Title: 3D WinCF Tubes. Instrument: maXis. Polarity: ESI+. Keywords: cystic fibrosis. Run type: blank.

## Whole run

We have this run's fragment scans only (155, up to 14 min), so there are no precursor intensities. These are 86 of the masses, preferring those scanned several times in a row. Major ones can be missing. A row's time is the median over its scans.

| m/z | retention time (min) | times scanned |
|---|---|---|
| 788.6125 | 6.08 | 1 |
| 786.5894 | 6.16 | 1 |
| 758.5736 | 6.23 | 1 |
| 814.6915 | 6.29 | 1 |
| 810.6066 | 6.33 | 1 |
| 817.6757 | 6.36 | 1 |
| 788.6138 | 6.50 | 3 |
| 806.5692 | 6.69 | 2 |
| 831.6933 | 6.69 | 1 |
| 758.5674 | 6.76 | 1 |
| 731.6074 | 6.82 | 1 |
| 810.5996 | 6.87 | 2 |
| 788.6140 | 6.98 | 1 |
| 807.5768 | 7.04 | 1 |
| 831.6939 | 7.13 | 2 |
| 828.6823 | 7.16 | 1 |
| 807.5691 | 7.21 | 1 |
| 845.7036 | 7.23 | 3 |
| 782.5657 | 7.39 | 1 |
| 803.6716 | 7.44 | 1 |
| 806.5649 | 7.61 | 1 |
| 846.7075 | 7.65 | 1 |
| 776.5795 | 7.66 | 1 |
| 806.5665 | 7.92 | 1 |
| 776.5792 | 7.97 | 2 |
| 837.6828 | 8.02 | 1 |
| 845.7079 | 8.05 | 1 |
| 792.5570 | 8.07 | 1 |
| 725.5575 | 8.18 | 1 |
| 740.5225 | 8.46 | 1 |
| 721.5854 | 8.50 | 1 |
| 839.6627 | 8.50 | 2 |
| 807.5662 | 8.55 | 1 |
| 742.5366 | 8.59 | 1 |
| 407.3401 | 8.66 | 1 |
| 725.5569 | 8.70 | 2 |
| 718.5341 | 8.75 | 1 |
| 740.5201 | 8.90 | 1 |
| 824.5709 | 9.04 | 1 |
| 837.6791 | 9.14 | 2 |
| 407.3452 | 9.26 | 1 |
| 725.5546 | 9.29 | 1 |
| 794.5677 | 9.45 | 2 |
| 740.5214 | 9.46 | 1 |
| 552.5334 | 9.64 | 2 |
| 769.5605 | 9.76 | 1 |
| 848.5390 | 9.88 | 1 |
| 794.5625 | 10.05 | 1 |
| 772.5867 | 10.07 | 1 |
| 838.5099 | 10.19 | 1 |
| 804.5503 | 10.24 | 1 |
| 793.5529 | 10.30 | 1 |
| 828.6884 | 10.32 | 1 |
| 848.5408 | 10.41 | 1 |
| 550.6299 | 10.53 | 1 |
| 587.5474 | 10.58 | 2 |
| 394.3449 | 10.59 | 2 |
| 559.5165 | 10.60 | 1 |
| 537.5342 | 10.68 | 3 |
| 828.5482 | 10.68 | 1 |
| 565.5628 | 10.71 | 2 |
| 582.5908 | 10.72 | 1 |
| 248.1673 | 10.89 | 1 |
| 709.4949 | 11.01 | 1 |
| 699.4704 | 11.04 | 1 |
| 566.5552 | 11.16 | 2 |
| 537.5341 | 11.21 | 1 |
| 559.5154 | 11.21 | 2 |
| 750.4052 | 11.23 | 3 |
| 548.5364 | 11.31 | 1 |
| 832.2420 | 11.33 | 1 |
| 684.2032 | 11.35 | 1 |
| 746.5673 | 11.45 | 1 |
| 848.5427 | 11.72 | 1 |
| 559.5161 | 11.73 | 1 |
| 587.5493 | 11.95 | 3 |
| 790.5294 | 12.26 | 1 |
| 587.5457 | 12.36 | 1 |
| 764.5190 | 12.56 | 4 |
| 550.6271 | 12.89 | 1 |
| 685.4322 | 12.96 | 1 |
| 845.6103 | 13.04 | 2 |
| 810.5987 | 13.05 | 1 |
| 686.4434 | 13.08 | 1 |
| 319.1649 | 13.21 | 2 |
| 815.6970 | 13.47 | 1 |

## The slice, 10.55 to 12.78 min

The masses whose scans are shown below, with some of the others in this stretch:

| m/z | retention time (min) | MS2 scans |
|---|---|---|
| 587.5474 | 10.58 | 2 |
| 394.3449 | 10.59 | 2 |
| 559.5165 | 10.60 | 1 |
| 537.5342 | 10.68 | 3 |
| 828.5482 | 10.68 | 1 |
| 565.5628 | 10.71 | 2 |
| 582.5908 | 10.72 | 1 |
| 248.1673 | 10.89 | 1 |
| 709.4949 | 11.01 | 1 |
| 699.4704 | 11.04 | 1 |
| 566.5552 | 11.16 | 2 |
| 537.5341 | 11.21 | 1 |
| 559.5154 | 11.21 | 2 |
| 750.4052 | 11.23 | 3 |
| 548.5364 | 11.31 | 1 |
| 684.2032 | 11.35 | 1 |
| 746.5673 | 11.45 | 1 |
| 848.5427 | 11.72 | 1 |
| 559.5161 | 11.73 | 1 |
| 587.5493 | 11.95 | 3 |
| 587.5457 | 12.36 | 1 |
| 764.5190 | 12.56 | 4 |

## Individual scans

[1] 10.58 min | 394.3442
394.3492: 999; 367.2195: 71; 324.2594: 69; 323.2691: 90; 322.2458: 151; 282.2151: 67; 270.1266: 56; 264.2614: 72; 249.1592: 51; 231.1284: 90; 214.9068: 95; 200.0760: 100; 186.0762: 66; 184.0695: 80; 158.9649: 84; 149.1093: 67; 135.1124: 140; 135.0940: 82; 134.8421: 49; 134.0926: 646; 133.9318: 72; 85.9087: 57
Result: Ion formula probably C28H44N+. A better scan would help confirm this. Some main peaks are unassigned, so the spectrum may be mixed.

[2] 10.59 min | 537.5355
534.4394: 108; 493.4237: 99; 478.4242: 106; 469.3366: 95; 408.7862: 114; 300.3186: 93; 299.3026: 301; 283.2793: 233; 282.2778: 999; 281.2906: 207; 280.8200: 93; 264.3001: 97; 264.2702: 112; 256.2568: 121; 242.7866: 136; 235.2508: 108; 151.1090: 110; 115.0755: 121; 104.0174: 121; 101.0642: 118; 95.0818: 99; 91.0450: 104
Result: Ion formula probably C34H69N2O2+. Some main peaks are unassigned, so the spectrum may be mixed.

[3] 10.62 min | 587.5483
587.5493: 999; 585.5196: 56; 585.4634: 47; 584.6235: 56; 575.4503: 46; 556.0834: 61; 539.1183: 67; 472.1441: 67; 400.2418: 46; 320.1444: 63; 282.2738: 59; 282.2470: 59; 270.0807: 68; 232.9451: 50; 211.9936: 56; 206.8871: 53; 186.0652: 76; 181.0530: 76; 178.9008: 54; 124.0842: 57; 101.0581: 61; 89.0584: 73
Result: Ion formula probably C36H72N2NaO2+. Another ion of the same compound would help confirm this.

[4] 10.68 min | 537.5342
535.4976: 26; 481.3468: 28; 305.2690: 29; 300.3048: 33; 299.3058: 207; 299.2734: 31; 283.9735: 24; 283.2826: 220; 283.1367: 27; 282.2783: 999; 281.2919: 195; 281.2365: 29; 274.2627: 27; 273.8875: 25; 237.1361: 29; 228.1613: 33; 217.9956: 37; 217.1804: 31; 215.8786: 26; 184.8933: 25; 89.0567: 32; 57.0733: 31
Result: Tentatively N-[2-(hexadecanoylamino)ethyl]hexadecanamide, CCCCCCCCCCCCCCCC(=O)NCCNC(=O)CCCCCCCCCCCCCCC or a related isomer (C34H68N2O2, [M+H]+). Estimated probability 0.64. Class: Fatty Acyls.
Peak formulas, by exact mass:
- m/z 299.3058 C18H39N2O+
- m/z 282.2783 C18H36NO+
- m/z 281.2919 C18H37N2+

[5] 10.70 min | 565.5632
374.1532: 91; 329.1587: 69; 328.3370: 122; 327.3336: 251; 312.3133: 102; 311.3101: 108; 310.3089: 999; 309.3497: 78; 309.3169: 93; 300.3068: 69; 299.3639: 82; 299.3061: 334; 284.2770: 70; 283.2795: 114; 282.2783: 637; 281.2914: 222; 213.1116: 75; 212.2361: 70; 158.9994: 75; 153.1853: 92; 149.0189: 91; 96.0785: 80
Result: Tentatively N-[2-(hexadecanoylamino)ethyl]octadecanamide, CCCCCCCCCCCCCCCCCC(=O)NCCNC(=O)CCCCCCCCCCCCCCC or a related isomer (C36H72N2O2, [M+H]+). A better scan would help confirm this. Estimated probability 0.69.
Peak formulas, by exact mass:
- m/z 327.3336 C20H43N2O+
- m/z 310.3089 C20H40NO+
- m/z 309.3497 C22H45+
- m/z 299.3061 C18H39N2O+
- m/z 282.2783 C18H36NO+
- m/z 212.2361 C14H30N+

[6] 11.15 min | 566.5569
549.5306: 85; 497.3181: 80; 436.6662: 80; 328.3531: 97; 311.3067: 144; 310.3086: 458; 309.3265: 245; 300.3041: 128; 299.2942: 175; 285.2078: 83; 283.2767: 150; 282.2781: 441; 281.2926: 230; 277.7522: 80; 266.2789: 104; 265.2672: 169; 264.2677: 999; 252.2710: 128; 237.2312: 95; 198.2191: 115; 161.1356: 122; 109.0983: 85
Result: Ranked ion formulas (unconfirmed): C35H72N3O2+ 0.21. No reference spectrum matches.

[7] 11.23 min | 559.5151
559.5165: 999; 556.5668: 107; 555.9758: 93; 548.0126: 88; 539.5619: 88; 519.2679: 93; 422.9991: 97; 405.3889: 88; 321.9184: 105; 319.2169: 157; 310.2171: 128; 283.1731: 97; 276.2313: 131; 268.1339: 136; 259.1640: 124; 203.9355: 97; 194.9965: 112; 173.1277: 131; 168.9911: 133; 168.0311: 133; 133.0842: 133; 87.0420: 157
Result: Ion formula probably C34H68N2NaO2+. Another ion of the same compound would help confirm this.

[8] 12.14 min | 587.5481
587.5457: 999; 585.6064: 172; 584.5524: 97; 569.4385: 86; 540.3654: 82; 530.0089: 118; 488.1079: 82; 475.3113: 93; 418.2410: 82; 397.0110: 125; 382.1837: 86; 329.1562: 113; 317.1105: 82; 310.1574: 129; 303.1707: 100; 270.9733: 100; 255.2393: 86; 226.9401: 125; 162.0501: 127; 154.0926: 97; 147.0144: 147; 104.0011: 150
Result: Ion formula probably C36H72N2NaO2+. Another ion of the same compound would help confirm this.

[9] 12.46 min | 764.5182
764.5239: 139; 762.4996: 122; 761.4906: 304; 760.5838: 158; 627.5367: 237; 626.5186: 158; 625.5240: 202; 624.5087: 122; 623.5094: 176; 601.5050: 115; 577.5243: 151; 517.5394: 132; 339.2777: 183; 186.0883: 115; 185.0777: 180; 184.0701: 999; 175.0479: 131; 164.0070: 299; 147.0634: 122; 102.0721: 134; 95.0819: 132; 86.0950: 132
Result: Ion formula probably C43H75NO8P+.

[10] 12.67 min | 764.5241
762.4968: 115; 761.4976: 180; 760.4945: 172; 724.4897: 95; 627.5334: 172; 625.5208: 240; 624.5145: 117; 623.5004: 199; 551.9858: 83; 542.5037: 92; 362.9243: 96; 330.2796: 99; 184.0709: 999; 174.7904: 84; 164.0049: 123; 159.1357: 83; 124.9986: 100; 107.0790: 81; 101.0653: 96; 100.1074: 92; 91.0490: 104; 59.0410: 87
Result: Ion formula probably C43H75NO8P+. Estimated probability 0.83. Class: Glycerophospholipids.
Peak formulas, by exact mass:
- m/z 724.4897 C40H71NO8P+ (C3H4 lost)
- m/z 627.5334 C41H71O4+ (C2H4NO4P lost)
- m/z 625.5208 C41H69O4+ (C2H6NO4P lost)
- m/z 623.5004 C41H67O4+ (C2H8NO4P lost)
- m/z 330.2796 C22H36NO+
- m/z 124.9986 C2H6O4P+

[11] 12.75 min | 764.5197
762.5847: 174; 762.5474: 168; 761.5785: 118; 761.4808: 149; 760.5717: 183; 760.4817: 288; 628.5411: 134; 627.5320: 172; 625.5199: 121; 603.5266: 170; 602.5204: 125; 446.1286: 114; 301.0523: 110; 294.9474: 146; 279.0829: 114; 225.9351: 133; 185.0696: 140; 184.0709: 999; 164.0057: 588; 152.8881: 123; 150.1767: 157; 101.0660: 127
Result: Ion formula probably C43H75NO8P+.

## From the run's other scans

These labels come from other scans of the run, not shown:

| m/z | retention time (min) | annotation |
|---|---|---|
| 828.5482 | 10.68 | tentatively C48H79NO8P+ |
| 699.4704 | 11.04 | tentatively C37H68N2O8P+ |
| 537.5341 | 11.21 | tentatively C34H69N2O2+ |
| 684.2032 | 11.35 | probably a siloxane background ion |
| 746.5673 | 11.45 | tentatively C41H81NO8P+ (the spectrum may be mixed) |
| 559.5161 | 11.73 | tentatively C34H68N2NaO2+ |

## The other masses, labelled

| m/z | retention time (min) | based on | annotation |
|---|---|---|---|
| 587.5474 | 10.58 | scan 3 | tentatively C36H72N2NaO2+ |
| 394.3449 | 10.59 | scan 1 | tentatively C28H44N+ (the spectrum may be mixed) |
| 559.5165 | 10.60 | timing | probably [M+Na]+ of the molecule that gives 537.5342 (tentatively N-[2-(hexadecanoylamino)ethyl]hexadecanamide or an isomer), usually a lab contaminant |
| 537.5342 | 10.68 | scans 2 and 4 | tentatively N-[2-(hexadecanoylamino)ethyl]hexadecanamide or an isomer, C34H68N2O2 [M+H]+, usually a lab contaminant |
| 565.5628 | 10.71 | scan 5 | tentatively N-[2-(hexadecanoylamino)ethyl]octadecanamide or an isomer, C36H72N2O2 [M+H]+, usually a lab contaminant |
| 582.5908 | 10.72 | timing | probably [M+NH4]+ of the molecule that gives 565.5628 (tentatively N-[2-(hexadecanoylamino)ethyl]octadecanamide or an isomer), usually a lab contaminant |
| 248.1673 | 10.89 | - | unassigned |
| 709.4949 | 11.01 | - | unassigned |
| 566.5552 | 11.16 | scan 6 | unassigned |
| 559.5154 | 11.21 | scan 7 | tentatively C34H68N2NaO2+ |
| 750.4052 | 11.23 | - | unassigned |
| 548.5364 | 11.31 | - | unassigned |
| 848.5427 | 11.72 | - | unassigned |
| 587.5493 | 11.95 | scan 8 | tentatively C36H72N2NaO2+ |
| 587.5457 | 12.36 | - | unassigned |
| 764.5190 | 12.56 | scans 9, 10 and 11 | tentatively C43H75NO8P+ |

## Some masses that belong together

- At 10.68 min, 2 masses probably come from one molecule, tentatively N-[2-(hexadecanoylamino)ethyl]hexadecanamide or an isomer (C34H68N2O2), usually a lab contaminant: 537.5342 [M+H]+ and 559.5165 [M+Na]+.
- At 10.71 min, 2 masses probably come from one molecule, tentatively N-[2-(hexadecanoylamino)ethyl]octadecanamide or an isomer (C36H72N2O2), usually a lab contaminant: 565.5628 [M+H]+ and 582.5908 [M+NH4]+.